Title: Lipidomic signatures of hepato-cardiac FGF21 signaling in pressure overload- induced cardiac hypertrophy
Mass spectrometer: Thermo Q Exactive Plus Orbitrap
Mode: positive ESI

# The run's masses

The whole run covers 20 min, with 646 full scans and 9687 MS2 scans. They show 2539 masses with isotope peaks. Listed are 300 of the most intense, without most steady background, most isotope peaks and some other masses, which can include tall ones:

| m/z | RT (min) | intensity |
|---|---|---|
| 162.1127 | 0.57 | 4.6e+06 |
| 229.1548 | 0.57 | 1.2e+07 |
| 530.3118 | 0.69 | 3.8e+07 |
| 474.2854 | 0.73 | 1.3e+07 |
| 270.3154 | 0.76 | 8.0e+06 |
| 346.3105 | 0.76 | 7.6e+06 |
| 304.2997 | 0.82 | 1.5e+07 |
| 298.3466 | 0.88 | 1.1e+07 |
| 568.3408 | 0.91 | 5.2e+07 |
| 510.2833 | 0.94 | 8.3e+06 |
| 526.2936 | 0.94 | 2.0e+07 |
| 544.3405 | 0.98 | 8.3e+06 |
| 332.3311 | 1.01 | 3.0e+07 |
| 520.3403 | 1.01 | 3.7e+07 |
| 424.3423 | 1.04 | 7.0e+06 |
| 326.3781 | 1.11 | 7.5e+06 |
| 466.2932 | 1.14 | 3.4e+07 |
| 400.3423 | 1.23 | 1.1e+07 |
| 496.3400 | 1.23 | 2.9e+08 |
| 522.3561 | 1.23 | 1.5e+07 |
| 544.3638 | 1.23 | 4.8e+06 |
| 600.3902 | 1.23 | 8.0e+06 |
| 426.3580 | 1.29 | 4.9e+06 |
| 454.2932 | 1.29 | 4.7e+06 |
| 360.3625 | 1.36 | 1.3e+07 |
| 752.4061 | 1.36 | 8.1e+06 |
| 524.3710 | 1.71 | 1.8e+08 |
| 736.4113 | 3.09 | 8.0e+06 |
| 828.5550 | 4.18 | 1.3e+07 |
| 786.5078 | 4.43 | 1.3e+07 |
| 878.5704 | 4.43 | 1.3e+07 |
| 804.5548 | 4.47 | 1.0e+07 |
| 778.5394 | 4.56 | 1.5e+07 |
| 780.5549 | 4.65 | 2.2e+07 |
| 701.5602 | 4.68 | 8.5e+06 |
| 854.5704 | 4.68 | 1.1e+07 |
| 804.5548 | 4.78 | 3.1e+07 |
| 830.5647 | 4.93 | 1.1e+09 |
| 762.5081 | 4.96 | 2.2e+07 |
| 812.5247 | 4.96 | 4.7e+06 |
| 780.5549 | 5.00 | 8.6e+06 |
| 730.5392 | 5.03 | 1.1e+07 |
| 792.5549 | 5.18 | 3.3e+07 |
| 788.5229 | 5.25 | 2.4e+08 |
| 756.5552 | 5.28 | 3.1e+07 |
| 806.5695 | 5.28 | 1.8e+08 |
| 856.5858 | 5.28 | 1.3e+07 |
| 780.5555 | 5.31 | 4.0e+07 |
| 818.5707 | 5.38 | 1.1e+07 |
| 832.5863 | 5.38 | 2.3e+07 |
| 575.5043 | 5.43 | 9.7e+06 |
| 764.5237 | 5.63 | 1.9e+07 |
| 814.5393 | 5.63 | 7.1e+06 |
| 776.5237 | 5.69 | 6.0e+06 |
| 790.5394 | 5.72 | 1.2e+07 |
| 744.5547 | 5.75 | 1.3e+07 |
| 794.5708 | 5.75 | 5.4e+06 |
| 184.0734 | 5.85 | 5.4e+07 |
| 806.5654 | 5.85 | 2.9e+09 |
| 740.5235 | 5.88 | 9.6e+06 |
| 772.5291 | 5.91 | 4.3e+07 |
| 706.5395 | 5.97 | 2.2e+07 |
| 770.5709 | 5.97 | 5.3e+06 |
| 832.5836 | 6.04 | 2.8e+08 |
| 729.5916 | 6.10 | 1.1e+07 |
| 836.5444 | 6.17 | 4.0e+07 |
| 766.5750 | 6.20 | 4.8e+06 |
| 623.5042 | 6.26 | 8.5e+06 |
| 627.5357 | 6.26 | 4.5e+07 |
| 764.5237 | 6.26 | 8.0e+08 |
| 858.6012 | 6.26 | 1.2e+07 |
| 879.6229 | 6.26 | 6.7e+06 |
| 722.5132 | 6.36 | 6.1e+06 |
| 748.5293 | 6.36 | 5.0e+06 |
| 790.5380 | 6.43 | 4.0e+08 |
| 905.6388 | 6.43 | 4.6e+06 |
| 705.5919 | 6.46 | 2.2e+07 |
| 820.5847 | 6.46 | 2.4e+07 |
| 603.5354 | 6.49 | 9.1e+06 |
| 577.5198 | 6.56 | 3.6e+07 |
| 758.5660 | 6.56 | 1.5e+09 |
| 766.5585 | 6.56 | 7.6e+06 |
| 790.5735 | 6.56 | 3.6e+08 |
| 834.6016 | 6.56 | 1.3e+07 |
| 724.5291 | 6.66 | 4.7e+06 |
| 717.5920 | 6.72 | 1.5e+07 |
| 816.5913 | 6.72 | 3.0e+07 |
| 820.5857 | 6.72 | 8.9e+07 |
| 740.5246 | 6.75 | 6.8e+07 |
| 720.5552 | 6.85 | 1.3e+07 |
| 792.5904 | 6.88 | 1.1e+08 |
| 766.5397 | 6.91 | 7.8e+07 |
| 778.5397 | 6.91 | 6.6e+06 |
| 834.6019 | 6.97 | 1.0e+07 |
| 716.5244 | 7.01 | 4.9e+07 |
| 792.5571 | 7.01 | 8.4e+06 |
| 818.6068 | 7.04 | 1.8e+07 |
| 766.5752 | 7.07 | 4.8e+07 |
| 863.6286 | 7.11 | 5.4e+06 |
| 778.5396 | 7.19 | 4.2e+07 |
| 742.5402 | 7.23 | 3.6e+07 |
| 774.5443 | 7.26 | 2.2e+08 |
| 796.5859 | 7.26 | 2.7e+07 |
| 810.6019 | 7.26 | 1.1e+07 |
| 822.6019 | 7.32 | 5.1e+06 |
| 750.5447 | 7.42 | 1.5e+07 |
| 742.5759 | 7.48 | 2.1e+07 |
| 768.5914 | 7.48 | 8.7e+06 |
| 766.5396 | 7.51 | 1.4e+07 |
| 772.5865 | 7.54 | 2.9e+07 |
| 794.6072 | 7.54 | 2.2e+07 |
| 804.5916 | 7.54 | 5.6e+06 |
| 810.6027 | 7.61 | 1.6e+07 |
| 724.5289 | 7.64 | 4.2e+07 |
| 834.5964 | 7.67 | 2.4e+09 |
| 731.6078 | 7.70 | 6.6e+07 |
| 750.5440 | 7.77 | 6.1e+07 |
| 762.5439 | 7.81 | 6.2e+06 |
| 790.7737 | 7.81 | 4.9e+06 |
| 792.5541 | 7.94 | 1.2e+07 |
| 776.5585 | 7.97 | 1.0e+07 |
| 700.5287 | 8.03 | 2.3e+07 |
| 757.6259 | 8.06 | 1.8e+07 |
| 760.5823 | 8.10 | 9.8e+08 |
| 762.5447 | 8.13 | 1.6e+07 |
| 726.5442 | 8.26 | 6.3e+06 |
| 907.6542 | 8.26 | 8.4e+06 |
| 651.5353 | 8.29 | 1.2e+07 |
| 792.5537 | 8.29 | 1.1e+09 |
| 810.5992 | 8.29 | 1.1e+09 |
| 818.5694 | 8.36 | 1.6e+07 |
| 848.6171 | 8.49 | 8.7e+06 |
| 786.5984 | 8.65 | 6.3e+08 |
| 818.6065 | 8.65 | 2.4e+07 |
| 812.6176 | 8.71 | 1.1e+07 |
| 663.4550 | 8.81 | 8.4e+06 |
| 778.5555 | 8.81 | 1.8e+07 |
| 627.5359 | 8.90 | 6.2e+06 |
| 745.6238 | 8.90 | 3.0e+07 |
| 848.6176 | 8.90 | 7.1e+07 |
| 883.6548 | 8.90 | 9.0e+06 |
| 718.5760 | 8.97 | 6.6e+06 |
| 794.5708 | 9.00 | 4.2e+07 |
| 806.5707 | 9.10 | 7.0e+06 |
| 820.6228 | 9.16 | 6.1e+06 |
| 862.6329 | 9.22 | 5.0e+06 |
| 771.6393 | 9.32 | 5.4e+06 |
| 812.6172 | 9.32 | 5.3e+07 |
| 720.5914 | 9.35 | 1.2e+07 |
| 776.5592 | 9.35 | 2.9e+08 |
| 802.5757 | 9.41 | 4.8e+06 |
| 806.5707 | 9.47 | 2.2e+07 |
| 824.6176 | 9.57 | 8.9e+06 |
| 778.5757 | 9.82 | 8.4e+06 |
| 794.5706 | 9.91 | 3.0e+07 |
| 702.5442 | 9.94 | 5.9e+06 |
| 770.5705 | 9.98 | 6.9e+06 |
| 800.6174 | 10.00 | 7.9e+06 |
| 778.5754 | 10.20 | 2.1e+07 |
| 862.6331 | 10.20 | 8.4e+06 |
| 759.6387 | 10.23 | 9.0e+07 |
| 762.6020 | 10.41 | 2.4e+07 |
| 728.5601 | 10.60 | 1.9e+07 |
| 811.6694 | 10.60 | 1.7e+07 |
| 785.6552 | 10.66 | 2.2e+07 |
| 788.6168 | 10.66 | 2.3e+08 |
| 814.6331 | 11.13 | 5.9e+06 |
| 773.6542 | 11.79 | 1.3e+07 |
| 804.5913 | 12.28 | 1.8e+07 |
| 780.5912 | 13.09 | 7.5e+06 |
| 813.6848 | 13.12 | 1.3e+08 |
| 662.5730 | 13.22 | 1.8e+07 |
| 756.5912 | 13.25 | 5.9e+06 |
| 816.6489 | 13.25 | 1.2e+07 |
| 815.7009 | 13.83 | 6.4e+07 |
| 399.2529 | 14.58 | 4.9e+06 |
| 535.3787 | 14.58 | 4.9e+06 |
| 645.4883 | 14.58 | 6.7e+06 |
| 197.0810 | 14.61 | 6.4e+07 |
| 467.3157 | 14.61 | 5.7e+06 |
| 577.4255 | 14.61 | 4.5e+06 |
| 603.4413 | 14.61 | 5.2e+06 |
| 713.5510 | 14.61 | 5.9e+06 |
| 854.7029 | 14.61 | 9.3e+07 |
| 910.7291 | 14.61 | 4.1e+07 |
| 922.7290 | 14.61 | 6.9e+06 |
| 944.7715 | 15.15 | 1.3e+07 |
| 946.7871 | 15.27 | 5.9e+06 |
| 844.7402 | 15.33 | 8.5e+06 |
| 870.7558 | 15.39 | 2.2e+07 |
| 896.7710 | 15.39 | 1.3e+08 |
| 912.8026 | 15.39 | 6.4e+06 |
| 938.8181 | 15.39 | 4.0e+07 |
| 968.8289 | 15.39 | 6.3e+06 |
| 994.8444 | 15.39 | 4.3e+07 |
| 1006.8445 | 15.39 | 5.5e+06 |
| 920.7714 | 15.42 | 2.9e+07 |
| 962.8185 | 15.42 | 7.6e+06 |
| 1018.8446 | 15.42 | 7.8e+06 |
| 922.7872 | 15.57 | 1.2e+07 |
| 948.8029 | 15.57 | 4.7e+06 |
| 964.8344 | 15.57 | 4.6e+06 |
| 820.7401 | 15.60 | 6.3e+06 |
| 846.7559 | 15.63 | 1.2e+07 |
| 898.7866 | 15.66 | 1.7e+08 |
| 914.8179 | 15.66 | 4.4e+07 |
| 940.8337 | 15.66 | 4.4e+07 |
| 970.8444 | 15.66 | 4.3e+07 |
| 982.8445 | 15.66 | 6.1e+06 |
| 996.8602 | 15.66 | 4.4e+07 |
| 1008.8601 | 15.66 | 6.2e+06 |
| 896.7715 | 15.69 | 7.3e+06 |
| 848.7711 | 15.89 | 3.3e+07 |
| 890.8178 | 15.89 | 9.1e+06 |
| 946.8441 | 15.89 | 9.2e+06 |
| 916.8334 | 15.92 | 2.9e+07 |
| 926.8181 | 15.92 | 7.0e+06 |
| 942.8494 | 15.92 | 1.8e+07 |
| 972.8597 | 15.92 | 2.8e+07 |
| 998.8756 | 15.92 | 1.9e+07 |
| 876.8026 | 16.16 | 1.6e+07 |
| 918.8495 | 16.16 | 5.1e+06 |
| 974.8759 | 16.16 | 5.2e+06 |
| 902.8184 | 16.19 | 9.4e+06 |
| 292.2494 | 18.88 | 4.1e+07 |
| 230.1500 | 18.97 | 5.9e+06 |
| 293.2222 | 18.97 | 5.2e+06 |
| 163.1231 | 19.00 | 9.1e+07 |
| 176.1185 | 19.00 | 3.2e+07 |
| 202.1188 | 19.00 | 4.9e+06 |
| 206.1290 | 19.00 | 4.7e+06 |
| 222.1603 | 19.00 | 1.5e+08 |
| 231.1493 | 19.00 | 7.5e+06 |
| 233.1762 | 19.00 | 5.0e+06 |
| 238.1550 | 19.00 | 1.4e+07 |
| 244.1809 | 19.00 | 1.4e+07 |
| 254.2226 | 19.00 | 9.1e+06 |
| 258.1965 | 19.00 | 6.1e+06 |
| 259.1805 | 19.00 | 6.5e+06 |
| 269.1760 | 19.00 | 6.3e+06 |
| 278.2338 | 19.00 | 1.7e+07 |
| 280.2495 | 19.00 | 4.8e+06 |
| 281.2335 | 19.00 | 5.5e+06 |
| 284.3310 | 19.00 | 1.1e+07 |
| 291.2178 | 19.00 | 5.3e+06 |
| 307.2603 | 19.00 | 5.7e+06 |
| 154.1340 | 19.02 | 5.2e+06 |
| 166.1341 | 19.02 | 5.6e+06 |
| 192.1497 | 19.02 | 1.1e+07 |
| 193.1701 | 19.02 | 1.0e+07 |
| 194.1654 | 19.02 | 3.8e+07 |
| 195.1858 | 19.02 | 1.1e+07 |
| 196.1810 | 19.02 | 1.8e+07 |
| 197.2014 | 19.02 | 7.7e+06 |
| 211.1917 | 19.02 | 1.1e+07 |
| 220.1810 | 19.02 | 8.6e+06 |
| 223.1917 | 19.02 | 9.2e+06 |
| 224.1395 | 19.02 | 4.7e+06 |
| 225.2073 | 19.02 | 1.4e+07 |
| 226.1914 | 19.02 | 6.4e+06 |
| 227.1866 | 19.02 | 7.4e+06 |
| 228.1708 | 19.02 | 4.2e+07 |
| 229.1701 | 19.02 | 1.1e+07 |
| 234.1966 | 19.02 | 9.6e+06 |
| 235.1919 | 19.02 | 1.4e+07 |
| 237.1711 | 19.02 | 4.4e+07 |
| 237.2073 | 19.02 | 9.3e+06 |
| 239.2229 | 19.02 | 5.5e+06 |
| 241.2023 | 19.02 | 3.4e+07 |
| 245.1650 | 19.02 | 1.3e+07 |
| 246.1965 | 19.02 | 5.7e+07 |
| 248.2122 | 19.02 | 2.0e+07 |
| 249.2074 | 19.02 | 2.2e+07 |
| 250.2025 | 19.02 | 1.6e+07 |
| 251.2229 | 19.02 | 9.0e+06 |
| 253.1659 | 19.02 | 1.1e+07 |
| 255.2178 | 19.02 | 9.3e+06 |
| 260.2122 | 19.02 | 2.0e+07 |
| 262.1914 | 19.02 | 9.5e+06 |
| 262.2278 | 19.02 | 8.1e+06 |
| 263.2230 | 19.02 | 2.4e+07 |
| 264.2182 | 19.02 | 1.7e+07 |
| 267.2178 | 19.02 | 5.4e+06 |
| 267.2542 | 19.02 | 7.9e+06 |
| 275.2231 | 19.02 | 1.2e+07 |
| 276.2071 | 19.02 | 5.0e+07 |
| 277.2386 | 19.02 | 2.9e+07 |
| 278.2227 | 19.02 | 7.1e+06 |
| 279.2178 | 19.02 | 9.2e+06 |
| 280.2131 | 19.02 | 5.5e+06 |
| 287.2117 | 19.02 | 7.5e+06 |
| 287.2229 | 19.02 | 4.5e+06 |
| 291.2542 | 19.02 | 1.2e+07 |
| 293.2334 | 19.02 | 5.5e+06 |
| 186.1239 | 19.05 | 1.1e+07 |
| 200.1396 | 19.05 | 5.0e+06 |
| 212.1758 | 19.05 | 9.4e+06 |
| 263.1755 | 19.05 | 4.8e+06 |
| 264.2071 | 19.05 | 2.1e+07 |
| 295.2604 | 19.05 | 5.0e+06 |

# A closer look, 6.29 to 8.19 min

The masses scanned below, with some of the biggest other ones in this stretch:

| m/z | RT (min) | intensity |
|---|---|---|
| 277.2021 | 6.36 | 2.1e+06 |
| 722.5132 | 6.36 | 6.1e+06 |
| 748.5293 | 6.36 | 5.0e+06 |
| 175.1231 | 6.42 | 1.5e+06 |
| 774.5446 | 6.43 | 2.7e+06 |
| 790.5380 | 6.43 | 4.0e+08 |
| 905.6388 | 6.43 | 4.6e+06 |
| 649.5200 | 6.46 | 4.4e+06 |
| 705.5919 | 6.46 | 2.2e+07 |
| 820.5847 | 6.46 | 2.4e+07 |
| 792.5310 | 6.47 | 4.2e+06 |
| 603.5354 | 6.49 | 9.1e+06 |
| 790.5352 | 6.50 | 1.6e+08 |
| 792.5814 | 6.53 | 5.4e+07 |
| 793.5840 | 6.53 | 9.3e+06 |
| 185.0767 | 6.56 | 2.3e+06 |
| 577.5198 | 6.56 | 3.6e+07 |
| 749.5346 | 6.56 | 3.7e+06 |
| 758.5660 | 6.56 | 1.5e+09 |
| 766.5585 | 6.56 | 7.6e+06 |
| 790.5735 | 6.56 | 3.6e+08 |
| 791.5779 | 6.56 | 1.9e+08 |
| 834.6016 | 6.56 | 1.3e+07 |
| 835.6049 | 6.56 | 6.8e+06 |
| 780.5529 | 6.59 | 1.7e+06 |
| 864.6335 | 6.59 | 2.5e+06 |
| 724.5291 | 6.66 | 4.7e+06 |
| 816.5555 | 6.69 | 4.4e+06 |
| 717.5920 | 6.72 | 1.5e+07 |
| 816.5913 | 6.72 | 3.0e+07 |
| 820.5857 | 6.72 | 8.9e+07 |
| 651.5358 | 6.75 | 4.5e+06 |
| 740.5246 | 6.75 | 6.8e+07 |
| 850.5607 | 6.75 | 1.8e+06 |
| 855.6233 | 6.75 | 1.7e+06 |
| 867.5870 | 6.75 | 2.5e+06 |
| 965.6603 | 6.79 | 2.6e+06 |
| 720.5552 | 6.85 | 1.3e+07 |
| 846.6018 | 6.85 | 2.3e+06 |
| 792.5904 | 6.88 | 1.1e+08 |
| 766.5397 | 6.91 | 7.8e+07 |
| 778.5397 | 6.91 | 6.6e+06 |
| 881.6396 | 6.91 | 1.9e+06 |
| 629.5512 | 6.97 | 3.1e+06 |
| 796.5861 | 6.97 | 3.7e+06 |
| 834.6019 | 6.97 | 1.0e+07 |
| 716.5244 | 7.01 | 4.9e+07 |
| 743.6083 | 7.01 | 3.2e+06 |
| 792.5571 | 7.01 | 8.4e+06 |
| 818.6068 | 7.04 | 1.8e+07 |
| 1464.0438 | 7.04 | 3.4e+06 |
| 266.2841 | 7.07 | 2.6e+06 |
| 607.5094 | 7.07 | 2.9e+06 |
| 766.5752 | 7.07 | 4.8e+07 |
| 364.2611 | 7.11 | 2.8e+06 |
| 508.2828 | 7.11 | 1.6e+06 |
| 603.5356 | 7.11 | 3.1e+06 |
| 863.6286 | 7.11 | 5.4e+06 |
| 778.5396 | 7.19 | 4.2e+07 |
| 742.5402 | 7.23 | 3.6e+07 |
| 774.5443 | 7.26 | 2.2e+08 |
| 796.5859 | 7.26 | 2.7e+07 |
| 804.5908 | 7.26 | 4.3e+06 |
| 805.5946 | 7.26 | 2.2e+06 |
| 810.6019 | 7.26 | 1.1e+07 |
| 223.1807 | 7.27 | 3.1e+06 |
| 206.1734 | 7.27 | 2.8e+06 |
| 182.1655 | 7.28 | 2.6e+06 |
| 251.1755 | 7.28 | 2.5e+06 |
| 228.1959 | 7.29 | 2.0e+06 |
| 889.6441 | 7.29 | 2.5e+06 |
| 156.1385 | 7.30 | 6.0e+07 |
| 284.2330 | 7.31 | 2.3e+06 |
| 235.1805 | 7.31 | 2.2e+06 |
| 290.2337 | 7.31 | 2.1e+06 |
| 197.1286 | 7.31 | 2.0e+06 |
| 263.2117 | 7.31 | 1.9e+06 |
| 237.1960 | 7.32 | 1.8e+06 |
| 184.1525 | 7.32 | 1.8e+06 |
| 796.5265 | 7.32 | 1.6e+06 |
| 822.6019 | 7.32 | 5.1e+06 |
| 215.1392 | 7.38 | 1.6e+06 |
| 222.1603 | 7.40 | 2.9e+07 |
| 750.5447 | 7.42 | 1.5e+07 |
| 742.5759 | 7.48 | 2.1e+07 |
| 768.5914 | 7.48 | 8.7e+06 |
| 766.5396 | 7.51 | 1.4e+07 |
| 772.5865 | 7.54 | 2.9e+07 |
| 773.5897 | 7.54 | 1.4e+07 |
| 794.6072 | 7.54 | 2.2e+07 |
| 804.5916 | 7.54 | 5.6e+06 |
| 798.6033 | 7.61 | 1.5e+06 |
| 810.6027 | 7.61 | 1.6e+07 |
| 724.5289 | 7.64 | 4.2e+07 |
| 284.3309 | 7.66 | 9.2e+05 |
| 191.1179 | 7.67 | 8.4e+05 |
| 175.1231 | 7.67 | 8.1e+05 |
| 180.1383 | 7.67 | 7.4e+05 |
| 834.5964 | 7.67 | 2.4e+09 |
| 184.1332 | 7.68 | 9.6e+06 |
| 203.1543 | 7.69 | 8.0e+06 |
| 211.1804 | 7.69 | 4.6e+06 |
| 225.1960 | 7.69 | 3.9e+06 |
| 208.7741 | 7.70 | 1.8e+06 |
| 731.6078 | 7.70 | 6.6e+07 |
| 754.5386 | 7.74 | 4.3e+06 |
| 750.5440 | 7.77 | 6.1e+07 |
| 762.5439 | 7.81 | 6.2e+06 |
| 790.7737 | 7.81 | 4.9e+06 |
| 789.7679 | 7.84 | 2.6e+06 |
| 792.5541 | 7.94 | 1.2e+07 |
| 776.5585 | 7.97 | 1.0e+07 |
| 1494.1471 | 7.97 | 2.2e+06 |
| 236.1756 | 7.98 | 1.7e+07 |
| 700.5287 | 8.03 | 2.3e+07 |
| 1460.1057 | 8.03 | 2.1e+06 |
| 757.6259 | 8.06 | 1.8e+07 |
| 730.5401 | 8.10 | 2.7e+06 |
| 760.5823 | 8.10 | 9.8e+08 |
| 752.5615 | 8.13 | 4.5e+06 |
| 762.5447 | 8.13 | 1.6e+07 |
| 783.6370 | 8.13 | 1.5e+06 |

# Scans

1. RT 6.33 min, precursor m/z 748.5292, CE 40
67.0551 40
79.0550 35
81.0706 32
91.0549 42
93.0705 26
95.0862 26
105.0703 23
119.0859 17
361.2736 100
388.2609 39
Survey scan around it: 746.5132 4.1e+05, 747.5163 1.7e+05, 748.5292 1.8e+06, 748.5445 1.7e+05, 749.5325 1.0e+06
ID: The ion is C43H75NO7P+.
Annotated peaks: m/z 119.0859 C9H11+; m/z 105.0703 C8H9+; m/z 95.0862 C7H11+; m/z 93.0705 C7H9+; m/z 91.0549 C7H7+; m/z 81.0706 C6H9+; m/z 79.0550 C6H7+; m/z 67.0551 C5H7+

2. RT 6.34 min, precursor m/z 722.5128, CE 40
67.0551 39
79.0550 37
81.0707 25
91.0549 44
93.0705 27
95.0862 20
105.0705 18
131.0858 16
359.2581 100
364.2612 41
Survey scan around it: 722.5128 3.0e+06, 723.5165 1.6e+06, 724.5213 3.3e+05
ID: The ion is C41H73NO7P+. Class: Glycerophospholipids.
Annotated peaks: m/z 131.0858 C10H11+; m/z 105.0705 C8H9+; m/z 95.0862 C7H11+; m/z 93.0705 C7H9+; m/z 91.0549 C7H7+; m/z 81.0707 C6H9+; m/z 79.0550 C6H7+; m/z 67.0551 C5H7+

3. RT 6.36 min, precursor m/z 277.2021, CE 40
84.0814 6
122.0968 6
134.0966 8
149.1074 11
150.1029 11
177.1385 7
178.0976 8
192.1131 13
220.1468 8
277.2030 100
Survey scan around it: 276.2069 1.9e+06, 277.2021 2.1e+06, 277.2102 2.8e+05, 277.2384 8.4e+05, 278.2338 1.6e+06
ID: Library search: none. No confident formula. By mass alone: 150.1029 C8H12N3+, 84.0814 C5H10N+. Possible markers: 84.0814 (lysine or pipecolate immonium).

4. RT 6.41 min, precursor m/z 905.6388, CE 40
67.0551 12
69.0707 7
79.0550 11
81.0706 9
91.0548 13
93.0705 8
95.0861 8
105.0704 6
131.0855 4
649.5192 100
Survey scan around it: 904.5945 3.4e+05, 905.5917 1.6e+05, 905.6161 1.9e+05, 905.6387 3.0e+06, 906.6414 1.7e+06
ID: Tentative composition C51H90N2O9P+.
Annotated peaks: m/z 131.0855 C10H11+; m/z 105.0704 C8H9+; m/z 95.0861 C7H11+; m/z 93.0705 C7H9+; m/z 91.0548 C7H7+; m/z 81.0706 C6H9+; m/z 79.0550 C6H7+; m/z 69.0707 C5H9+; m/z 67.0551 C5H7+
Ranked candidates for C51H86NO9P [M+NH4]+: 0.16 CCC=CCC=CCC=CCC=CCC=CCC=CCCC(=O)OC(COC(=O)CCCCCCCCCC=CCCCCCC)COP(=O)(O)OCCNC(=O)CCCCC; 0.14 CCC=CCC=CCC=CCC=CCC=CCC=CCCC(=O)OCC(COP(=O)(O)OCCNC(=O)CCCCC)OC(=O)CCCCCCCCCC=CCCCCCC; 0.70 other

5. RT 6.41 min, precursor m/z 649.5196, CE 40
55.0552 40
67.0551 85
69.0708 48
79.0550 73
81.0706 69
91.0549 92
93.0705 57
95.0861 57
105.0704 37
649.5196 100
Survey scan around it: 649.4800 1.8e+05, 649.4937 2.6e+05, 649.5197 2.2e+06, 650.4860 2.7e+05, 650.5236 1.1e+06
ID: Comes out with scan 4, which has this ion among its fragments, so it may be a piece broken off in the ion source. Going by this scan only: C43H69O4+; most likely C43H70O5 as [M+H-H2O]+. No structure assigned.
Annotated peaks: m/z 649.5196 C43H69O4+ (precursor); m/z 105.0704 C8H9+; m/z 95.0861 C7H11+; m/z 93.0705 C7H9+; m/z 91.0549 C7H7+; m/z 81.0706 C6H9+; m/z 79.0550 C6H7+; m/z 69.0708 C5H9+; m/z 67.0551 C5H7+; m/z 55.0552 C4H7+

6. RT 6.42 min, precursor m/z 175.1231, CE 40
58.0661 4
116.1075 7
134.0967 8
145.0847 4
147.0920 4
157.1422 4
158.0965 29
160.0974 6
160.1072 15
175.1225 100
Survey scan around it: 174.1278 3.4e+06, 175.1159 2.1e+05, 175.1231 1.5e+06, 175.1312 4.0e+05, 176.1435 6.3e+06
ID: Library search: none. No confident formula. Precursor loses NH3 to 158.0965, C2H4 to 147.0920. By mass alone: 147.0920 C9H11N2+, 58.0661 C3H8N+.

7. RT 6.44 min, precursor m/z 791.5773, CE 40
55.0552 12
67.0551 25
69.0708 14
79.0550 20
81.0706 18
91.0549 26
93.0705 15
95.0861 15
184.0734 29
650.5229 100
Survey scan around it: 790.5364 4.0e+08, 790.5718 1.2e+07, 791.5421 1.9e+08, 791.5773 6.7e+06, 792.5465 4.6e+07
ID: Probably PC O-38:7, C46H80NO7P, as [M+H]+. What was isolated is the M+1 isotope of that ion. The spectrum may be mixed.

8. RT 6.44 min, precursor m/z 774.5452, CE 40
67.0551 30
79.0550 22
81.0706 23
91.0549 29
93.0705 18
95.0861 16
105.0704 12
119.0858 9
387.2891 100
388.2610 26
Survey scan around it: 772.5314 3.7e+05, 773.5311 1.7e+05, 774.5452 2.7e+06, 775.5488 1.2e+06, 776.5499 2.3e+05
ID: The ion is C45H77NO7P+.
Annotated peaks: m/z 119.0858 C9H11+; m/z 105.0704 C8H9+; m/z 95.0861 C7H11+; m/z 93.0705 C7H9+; m/z 91.0549 C7H7+; m/z 81.0706 C6H9+; m/z 79.0550 C6H7+; m/z 67.0551 C5H7+

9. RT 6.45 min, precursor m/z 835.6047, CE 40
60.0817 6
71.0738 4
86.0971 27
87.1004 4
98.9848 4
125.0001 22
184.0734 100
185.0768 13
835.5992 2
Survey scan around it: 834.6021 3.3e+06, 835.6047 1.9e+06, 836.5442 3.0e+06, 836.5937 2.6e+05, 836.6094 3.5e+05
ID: Lipid PC 40:6 (C48H84NO8P, [M+H]+); chains and positions are not fixed. What was isolated is the M+1 isotope of that ion.

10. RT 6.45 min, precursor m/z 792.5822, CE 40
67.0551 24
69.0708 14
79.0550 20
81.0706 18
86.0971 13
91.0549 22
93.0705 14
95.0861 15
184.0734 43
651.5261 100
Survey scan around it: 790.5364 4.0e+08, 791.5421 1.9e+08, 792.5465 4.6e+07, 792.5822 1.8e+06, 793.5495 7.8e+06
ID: A weak lead: PC O-38:7, C46H80NO7P, [M+H]+. What was isolated is the M+2 isotope of that ion. The spectrum may be mixed.

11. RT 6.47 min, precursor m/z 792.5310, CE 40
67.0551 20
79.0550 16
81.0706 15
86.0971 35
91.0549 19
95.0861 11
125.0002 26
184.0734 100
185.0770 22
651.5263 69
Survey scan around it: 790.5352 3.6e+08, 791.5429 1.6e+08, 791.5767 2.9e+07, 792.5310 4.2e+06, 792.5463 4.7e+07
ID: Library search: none. No confident formula. By mass alone: 95.0861 C7H11+, 91.0549 C7H7+, 86.0971 C5H12N+, 81.0706 C6H9+, 79.0550 C6H7+, 67.0551 C5H7+. Possible markers: 91.0549 (benzyl or tropylium). The spectrum may be mixed.

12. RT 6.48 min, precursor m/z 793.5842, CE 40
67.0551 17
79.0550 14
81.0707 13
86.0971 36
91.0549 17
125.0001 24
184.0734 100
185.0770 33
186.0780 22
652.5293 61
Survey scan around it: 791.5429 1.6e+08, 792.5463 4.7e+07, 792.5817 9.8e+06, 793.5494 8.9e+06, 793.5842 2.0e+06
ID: Tentative composition C45H82N2O7P+. Another ion of the same compound would help confirm this. The spectrum may be mixed.
Annotated peaks: m/z 652.5293 C35H75NO7P+; m/z 184.0734 C5H15NO4P+; m/z 125.0001 C2H6O4P+; m/z 91.0549 C7H7+; m/z 86.0971 C5H12N+; m/z 81.0707 C6H9+; m/z 79.0550 C6H7+; m/z 67.0551 C5H7+

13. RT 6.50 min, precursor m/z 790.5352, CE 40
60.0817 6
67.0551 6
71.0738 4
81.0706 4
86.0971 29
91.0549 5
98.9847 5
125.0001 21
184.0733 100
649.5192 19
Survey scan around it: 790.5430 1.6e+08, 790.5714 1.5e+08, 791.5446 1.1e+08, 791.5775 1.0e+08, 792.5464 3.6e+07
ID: Tentative composition C45H77NO8P+.
Annotated peaks: m/z 125.0001 C2H6O4P+; m/z 98.9847 H4O4P+; m/z 91.0549 C7H7+; m/z 86.0971 C5H12N+; m/z 81.0706 C6H9+; m/z 67.0551 C5H7+; m/z 60.0817 C3H10N+

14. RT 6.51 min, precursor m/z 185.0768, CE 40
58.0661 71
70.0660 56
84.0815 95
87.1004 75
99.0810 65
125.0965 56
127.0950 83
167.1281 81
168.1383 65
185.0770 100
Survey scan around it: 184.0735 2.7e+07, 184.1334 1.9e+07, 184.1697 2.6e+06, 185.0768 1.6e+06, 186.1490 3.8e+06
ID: The ion is C5H15NO4P+. What was isolated is the M+1 isotope of that ion. The spectrum may be mixed.

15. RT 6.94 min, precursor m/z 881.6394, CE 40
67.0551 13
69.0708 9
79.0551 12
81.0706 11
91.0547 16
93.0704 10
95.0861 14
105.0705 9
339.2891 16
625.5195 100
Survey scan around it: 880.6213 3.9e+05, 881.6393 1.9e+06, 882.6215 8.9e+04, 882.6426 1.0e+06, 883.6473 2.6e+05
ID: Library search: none. No confident formula. By mass alone: 105.0705 C8H9+, 95.0861 C7H11+, 93.0704 C7H9+, 91.0547 C7H7+, 81.0706 C6H9+, 79.0551 C6H7+, 69.0708 C5H9+, 67.0551 C5H7+. Possible markers: 91.0547 (benzyl or tropylium).

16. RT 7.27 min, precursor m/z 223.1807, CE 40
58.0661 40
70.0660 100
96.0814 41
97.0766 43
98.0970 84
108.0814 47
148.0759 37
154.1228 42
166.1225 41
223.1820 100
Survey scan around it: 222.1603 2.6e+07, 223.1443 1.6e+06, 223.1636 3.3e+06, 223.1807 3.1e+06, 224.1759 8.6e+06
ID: Tentative composition C13H23N2O+. Another ion of the same compound would help confirm this. The spectrum may be mixed.
Annotated peaks: m/z 223.1820 C13H23N2O+ (precursor); m/z 154.1228 C9H16NO+; m/z 108.0814 C7H10N+; m/z 98.0970 C6H12N+; m/z 97.0766 C5H9N2+; m/z 96.0814 C6H10N+; m/z 70.0660 C4H8N+; m/z 58.0661 C3H8N+

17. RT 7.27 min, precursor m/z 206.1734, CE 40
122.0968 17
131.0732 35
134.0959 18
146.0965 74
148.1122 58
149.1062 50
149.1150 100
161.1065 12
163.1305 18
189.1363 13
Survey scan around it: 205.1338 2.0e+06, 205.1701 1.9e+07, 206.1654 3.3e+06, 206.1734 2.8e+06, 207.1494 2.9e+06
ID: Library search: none. No confident formula. The spectrum may be mixed.

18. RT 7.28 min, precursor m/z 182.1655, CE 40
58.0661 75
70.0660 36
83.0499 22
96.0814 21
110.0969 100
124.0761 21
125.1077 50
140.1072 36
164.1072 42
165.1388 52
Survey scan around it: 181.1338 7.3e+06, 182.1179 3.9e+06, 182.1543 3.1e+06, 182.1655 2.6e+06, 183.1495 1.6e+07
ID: C10H20N3+; most likely C10H19N3 as [M+H]+. No structure assigned. The spectrum may be mixed.
Annotated peaks: m/z 165.1388 C10H17N2+; m/z 125.1077 C7H13N2+; m/z 110.0969 C7H12N+; m/z 96.0814 C6H10N+; m/z 70.0660 C4H8N+; m/z 58.0661 C3H8N+

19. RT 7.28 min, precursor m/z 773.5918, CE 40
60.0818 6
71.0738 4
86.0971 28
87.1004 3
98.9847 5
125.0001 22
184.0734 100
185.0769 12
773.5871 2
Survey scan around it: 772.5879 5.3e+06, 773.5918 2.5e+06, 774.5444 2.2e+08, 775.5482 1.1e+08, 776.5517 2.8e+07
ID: Tentative composition C43H83NO8P+.

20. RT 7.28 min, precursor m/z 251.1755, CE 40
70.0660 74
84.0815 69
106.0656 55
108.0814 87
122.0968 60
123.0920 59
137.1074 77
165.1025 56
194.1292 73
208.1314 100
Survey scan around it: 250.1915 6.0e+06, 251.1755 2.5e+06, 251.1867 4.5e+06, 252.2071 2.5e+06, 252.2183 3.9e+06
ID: Tentative composition C14H23N2O2+. The call may need more than this one scan. The spectrum may be mixed.
Annotated peaks: m/z 165.1025 C9H13N2O+; m/z 137.1074 C8H13N2+; m/z 123.0920 C7H11N2+; m/z 108.0814 C7H10N+; m/z 106.0656 C7H8N+; m/z 84.0815 C5H10N+; m/z 70.0660 C4H8N+

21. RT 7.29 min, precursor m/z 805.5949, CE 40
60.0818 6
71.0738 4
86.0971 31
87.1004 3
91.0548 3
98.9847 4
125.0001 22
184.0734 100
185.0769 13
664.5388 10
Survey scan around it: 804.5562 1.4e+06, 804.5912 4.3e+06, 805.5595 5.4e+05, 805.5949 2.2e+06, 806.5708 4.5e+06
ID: Tentative composition C47H83NO7P+.

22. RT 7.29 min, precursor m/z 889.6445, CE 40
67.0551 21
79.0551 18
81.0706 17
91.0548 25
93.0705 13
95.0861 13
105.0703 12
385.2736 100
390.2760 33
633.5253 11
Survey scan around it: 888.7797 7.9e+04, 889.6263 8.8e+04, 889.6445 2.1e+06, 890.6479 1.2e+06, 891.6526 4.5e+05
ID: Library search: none. No confident formula. By mass alone: 105.0703 C8H9+, 95.0861 C7H11+, 93.0705 C7H9+, 91.0548 C7H7+, 81.0706 C6H9+, 79.0551 C6H7+, 67.0551 C5H7+. Possible markers: 91.0548 (benzyl or tropylium).

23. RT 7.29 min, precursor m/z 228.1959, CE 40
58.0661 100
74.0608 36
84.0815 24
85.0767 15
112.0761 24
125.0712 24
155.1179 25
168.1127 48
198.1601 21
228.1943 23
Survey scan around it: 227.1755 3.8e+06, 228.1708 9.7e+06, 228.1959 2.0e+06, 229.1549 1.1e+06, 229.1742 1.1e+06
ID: Tentative composition C13H26NO2+. The spectrum may be mixed.
Annotated peaks: m/z 228.1943 C13H26NO2+ (precursor); m/z 112.0761 C6H10NO+; m/z 84.0815 C5H10N+; m/z 74.0608 C3H8NO+; m/z 58.0661 C3H8N+

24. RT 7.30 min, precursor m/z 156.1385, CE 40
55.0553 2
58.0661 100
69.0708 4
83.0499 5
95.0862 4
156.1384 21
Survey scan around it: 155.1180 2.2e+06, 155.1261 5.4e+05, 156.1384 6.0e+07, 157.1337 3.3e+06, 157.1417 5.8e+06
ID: Likely Triacetonamine, CC1(C)CC(=O)CC(C)(C)N1 (C9H17NO, [M+H]+). Class: Piperidines.
Annotated peaks: m/z 156.1384 C9H18NO+ (precursor); m/z 95.0862 C7H11+; m/z 83.0499 C5H7O+; m/z 58.0661 C3H8N+
Ranked candidates for C9H17NO [M+H]+: 0.85 Triacetonamine, CC1(C)CC(=O)CC(C)(C)N1; 0.15 other

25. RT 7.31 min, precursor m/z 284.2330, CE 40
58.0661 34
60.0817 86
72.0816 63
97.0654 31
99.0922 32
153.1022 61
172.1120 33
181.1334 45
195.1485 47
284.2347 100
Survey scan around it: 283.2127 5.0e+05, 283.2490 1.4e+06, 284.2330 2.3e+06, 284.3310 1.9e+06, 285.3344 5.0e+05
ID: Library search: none. No confident formula. By mass alone: 99.0922 C5H11N2+, 97.0654 C6H9O+, 72.0816 C4H10N+, 60.0817 C3H10N+, 58.0661 C3H8N+. The spectrum may be mixed.

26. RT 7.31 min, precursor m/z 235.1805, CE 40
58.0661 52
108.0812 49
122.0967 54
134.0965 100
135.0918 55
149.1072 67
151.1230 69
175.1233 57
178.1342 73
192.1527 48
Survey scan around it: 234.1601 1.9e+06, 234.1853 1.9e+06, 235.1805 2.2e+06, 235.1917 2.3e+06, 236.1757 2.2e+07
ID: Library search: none. No confident formula. By mass alone: 108.0812 C7H10N+, 58.0661 C3H8N+. The spectrum may be mixed.

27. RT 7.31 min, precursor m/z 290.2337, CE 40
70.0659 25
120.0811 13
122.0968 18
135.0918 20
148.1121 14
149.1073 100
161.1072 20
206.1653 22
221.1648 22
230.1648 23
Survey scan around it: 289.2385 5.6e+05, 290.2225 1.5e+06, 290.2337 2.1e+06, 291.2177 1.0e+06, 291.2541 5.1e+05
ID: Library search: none. No confident formula. By mass alone: 70.0659 C4H8N+. Possible markers: 70.0659 (proline immonium). The spectrum may be mixed.

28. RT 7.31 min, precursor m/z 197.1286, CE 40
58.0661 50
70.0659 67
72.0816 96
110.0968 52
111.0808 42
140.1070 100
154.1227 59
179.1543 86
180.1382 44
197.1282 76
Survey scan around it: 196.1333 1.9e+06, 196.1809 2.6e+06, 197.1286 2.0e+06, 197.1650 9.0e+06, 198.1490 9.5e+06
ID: Tentative composition C10H17N2O2+. The spectrum may be mixed.
Annotated peaks: m/z 197.1282 C10H17N2O2+ (precursor); m/z 154.1227 C9H16NO+; m/z 140.1070 C8H14NO+; m/z 111.0808 C7H11O+; m/z 110.0968 C7H12N+; m/z 72.0816 C4H10N+; m/z 70.0659 C4H8N+; m/z 58.0661 C3H8N+

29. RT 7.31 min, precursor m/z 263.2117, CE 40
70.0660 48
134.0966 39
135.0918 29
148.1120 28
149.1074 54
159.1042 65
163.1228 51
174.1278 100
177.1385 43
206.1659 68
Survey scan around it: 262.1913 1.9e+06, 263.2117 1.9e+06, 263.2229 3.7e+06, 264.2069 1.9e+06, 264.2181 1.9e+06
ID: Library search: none. No confident formula. By mass alone: 70.0660 C4H8N+. Possible markers: 70.0660 (proline immonium). The spectrum may be mixed.

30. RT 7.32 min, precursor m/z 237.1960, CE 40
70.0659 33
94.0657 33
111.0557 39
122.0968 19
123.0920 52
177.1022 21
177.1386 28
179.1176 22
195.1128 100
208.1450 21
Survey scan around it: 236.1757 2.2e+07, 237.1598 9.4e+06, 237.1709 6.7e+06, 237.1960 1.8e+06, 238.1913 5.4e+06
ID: Tentative composition C14H25N2O+. Another ion of the same compound would help confirm this. The spectrum may be mixed.
Annotated peaks: m/z 123.0920 C7H11N2+; m/z 111.0557 C5H7N2O+; m/z 94.0657 C6H8N+; m/z 70.0659 C4H8N+

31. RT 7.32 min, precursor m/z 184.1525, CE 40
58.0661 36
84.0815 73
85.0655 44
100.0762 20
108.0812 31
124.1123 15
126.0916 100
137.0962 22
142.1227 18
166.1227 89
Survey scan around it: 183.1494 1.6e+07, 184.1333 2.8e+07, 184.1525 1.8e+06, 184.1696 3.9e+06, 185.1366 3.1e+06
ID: Tentative composition C10H19N2O+. What was isolated is the M+1 isotope of that ion. The spectrum may be mixed.

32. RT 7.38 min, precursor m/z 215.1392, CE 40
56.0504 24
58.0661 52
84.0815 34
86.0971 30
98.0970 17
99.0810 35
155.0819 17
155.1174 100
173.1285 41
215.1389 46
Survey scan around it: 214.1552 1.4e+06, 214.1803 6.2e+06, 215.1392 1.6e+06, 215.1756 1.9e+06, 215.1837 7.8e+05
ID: C10H19N2O3+; most likely C10H18N2O3 as [M+H]+. No structure assigned. The spectrum may be mixed.
Annotated peaks: m/z 215.1389 C10H19N2O3+ (precursor); m/z 173.1285 C8H17N2O2+; m/z 155.0819 C7H11N2O2+; m/z 99.0810 C6H11O+; m/z 98.0970 C6H12N+; m/z 86.0971 C5H12N+; m/z 84.0815 C5H10N+; m/z 58.0661 C3H8N+; m/z 56.0504 C3H6N+

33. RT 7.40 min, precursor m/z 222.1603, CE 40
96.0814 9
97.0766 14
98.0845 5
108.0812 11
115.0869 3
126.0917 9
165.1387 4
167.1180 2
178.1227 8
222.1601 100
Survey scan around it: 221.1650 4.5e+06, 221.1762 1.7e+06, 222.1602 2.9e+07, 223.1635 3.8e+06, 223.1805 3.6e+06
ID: Tentative composition C12H20N3O+.
Annotated peaks: m/z 222.1601 C12H20N3O+ (precursor); m/z 178.1227 C11H16NO+; m/z 167.1180 C9H15N2O+; m/z 165.1387 C10H17N2+; m/z 126.0917 C7H12NO+; m/z 115.0869 C5H11N2O+; m/z 108.0812 C7H10N+; m/z 97.0766 C5H9N2+; m/z 96.0814 C6H10N+

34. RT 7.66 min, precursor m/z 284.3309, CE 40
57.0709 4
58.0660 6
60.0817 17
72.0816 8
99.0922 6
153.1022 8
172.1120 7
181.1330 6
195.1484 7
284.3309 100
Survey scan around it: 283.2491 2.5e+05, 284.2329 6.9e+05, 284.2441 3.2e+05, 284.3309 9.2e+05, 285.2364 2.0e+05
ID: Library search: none. No confident formula. By mass alone: 72.0816 C4H10N+, 60.0817 C3H10N+, 58.0660 C3H8N+. The spectrum may be mixed.

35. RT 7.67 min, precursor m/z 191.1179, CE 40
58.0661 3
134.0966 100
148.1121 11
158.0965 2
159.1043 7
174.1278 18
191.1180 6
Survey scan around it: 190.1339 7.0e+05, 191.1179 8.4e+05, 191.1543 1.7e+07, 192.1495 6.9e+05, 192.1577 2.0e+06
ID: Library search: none. No confident formula. The spectrum may be mixed.

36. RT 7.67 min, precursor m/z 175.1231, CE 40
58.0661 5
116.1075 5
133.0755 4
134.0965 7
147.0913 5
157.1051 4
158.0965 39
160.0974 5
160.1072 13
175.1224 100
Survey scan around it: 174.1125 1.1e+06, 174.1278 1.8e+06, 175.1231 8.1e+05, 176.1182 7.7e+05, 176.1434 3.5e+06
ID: Tentative composition C11H15N2+. The call may need more than this one scan.
Annotated peaks: m/z 175.1224 C11H15N2+ (precursor); m/z 158.0965 C11H12N+; m/z 58.0661 C3H8N+

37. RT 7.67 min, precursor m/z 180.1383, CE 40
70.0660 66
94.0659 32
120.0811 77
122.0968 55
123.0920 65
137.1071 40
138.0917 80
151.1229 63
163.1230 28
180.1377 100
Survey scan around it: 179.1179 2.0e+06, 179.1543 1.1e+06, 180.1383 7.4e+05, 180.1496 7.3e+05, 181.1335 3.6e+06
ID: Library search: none. Formula candidates: C11H18NO+, score 0.90. If right, neutral C11H17NO, [M+H]+. Assuming C11H18NO+: fragments: 138.0917 C8H12NO+, 94.0659 C6H8N+, 70.0660 C4H8N+. Precursor loses C3H6 to 138.0917. The spectrum may be mixed.

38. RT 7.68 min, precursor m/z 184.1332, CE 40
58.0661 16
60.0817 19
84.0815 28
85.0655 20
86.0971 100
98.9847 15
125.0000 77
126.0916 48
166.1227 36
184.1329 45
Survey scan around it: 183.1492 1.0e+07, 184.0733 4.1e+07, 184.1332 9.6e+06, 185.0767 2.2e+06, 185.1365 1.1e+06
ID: C10H18NO2+; most likely C10H17NO2 as [M+H]+. No structure assigned. The spectrum may be mixed.
Annotated peaks: m/z 184.1329 C10H18NO2+ (precursor); m/z 166.1227 C10H16NO+; m/z 126.0916 C7H12NO+; m/z 86.0971 C5H12N+; m/z 85.0655 C5H9O+; m/z 84.0815 C5H10N+; m/z 60.0817 C3H10N+; m/z 58.0661 C3H8N+

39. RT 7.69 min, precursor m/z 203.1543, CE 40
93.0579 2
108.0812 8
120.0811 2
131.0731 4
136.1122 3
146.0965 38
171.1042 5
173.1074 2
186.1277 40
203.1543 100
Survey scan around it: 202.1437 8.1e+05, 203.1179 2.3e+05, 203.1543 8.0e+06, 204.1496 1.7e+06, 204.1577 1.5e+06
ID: The ion is C13H19N2+.
Annotated peaks: m/z 203.1543 C13H19N2+ (precursor); m/z 171.1042 C12H13N+•; m/z 146.0965 C10H12N+; m/z 136.1122 C9H14N+; m/z 108.0812 C7H10N+

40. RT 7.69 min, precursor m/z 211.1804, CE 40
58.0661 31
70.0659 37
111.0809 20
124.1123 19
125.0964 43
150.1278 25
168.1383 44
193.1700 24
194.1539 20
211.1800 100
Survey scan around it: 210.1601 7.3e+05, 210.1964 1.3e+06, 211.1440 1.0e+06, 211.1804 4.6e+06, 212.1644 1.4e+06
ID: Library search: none. No confident formula. Precursor loses NH3 to 194.1539, H2O to 193.1700. By mass alone: 124.1123 C8H14N+, 111.0809 C7H11O+, 70.0659 C4H8N+, 58.0661 C3H8N+. Possible markers: 70.0659 (proline immonium).

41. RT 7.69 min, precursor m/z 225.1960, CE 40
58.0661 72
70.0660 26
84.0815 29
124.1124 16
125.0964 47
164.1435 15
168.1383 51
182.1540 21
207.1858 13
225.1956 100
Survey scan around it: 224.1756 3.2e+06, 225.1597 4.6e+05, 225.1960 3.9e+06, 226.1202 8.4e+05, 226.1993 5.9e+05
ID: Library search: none. No confident formula. Precursor loses H2O to 207.1858. By mass alone: 124.1124 C8H14N+, 84.0815 C5H10N+, 70.0660 C4H8N+, 58.0661 C3H8N+. Possible markers: 84.0815 (lysine or pipecolate immonium), 70.0660 (proline immonium).

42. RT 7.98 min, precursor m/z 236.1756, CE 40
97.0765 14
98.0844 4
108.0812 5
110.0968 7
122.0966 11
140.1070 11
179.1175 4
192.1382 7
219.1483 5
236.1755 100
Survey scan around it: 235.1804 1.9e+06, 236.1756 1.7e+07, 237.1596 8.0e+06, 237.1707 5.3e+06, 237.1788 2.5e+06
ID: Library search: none. No confident formula. By mass alone: 110.0968 C7H12N+, 108.0812 C7H10N+, 97.0765 C5H9N2+.

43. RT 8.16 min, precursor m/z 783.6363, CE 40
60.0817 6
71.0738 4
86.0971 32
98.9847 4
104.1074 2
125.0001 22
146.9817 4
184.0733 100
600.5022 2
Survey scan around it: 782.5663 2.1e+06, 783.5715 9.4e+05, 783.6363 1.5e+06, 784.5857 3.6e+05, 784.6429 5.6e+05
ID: The ion is C45H88N2O6P+.

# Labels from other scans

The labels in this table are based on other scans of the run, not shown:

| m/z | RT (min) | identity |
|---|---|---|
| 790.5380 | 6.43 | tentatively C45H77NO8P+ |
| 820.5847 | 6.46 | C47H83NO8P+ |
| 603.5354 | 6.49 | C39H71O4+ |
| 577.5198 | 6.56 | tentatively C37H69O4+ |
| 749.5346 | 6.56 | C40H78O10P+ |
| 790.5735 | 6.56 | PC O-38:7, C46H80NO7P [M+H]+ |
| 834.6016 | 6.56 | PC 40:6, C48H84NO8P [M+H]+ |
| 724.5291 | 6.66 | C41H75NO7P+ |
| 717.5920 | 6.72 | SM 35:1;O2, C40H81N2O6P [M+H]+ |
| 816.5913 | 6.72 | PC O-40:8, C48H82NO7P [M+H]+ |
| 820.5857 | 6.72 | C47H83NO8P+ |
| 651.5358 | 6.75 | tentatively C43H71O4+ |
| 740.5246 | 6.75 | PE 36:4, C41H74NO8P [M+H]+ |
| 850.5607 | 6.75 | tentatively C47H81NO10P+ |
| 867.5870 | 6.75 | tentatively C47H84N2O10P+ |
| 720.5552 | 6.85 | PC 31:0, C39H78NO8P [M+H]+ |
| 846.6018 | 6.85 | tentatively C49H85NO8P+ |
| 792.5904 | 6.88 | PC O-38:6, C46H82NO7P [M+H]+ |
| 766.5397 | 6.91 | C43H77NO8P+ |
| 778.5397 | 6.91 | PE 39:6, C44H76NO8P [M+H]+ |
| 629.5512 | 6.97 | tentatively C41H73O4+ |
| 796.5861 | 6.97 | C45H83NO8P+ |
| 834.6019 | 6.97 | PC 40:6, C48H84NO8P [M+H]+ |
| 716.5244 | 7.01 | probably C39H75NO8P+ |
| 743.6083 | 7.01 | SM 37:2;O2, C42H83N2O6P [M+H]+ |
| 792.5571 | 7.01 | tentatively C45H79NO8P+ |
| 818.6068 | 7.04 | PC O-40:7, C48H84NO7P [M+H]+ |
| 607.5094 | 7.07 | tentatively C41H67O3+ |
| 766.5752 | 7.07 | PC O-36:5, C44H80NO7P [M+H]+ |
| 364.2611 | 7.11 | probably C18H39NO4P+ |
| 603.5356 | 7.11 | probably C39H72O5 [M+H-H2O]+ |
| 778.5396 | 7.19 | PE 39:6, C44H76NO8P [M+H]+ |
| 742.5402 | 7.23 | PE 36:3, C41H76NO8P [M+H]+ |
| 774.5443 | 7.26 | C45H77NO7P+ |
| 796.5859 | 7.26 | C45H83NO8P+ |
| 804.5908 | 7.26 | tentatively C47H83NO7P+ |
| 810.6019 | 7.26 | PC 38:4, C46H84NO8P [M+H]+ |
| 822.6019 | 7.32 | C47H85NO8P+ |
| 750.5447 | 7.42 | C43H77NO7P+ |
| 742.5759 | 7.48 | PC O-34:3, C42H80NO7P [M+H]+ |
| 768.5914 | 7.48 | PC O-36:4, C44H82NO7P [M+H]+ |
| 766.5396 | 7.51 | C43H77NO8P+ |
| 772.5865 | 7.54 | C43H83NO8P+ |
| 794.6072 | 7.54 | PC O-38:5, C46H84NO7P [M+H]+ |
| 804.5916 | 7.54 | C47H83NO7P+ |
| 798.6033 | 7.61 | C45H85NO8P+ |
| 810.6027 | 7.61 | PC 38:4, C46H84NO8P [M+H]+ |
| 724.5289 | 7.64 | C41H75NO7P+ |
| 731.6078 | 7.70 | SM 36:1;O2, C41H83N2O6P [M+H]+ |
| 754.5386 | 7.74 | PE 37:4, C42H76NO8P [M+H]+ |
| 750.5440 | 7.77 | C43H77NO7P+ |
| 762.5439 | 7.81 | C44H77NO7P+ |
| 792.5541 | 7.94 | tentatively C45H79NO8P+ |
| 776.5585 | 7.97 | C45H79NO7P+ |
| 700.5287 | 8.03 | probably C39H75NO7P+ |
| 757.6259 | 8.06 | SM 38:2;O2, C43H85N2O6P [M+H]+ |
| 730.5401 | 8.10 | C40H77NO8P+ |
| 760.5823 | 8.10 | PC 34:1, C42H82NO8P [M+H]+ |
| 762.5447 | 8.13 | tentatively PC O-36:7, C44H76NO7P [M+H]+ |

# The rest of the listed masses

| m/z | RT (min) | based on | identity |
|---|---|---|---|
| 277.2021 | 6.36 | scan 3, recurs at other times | unassigned (perhaps background, or a peak's tail) |
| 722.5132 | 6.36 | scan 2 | C41H73NO7P+ |
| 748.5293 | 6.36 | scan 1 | C43H75NO7P+ |
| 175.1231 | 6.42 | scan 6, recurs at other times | unassigned (perhaps background, or a peak's tail) |
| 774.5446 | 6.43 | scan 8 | C45H77NO7P+ |
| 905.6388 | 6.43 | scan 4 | tentatively C51H90N2O9P+ |
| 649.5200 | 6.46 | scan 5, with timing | C43H69O4+, probably an in-source fragment of the molecule that gives 905.6388 (tentatively C51H90N2O9P+) |
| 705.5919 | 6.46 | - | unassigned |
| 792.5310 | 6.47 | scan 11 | unassigned |
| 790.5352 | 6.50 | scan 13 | tentatively C45H77NO8P+ |
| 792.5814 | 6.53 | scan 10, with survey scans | probably an isotope peak of 790.5735 |
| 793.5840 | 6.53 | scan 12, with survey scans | probably an isotope peak of 790.5735, and not the ion that its scan alone suggests |
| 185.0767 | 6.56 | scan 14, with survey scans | probably an isotope peak of 184.0735 |
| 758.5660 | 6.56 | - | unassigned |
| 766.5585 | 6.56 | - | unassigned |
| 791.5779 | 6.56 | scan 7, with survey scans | probably an isotope peak of 790.5735 |
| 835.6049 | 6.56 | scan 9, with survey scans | probably an isotope peak of 834.6016 |
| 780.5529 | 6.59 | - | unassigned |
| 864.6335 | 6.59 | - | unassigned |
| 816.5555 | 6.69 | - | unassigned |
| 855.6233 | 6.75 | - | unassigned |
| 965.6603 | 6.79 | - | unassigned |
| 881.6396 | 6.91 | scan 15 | unassigned |
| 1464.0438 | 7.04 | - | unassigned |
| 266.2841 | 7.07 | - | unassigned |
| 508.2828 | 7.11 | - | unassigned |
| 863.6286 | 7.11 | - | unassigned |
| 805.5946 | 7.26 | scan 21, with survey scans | probably an isotope peak of 804.5908 |
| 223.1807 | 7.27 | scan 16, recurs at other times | tentatively C13H23N2O+ (the spectrum may be mixed) (perhaps background, or a peak's tail) |
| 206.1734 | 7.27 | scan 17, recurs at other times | unassigned (perhaps background, or a peak's tail) |
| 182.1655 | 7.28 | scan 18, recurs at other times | probably C10H19N3 [M+H]+ (the spectrum may be mixed) (perhaps background, or a peak's tail) |
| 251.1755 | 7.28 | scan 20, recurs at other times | tentatively C14H23N2O2+ (the spectrum may be mixed) (perhaps background, or a peak's tail) |
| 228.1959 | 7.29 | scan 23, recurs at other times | tentatively C13H26NO2+ (the spectrum may be mixed) (perhaps background, or a peak's tail) |
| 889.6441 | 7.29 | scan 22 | unassigned |
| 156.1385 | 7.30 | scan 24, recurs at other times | likely Triacetonamine, C9H17NO [M+H]+, usually a lab contaminant (perhaps background, or a peak's tail) |
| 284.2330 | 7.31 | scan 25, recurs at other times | unassigned (perhaps background, or a peak's tail) |
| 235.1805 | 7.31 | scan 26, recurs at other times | unassigned (perhaps background, or a peak's tail) |
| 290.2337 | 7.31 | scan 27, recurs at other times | unassigned (perhaps background, or a peak's tail) |
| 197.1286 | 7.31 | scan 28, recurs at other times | tentatively C10H17N2O2+ (the spectrum may be mixed) (perhaps background, or a peak's tail) |
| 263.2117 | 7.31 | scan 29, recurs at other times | unassigned (perhaps background, or a peak's tail) |
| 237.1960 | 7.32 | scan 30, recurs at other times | tentatively C14H25N2O+ (the spectrum may be mixed) (perhaps background, or a peak's tail) |
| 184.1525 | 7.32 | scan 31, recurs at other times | perhaps an isotope peak of C10H19N2O+ (perhaps background, or a peak's tail) |
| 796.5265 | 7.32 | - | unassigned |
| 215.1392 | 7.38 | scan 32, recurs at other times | probably C10H18N2O3 [M+H]+ (the spectrum may be mixed) (perhaps background, or a peak's tail) |
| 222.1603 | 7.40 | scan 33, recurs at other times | tentatively C12H20N3O+ (perhaps background, or a peak's tail) |
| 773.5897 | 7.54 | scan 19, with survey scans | probably an isotope peak of 772.5865 |
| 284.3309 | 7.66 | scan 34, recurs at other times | unassigned (perhaps background, or a peak's tail) |
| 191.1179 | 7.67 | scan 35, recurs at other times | unassigned (perhaps background, or a peak's tail) |
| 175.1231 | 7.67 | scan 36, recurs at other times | tentatively C11H15N2+ (perhaps background, or a peak's tail) |
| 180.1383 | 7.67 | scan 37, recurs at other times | unassigned (perhaps background, or a peak's tail) |
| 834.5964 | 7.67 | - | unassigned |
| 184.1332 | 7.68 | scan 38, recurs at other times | probably C10H17NO2 [M+H]+ (the spectrum may be mixed) (perhaps background, or a peak's tail) |
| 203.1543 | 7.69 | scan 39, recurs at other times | C13H19N2+ (perhaps background, or a peak's tail) |
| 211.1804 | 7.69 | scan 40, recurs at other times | unassigned (perhaps background, or a peak's tail) |
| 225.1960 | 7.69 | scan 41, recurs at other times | unassigned (perhaps background, or a peak's tail) |
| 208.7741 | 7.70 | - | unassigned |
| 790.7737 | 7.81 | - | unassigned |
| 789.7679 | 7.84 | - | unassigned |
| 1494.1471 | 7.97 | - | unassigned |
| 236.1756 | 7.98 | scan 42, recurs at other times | unassigned (perhaps background, or a peak's tail) |
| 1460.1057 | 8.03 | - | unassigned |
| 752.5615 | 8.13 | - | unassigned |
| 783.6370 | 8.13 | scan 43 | probably C45H88N2O6P+ |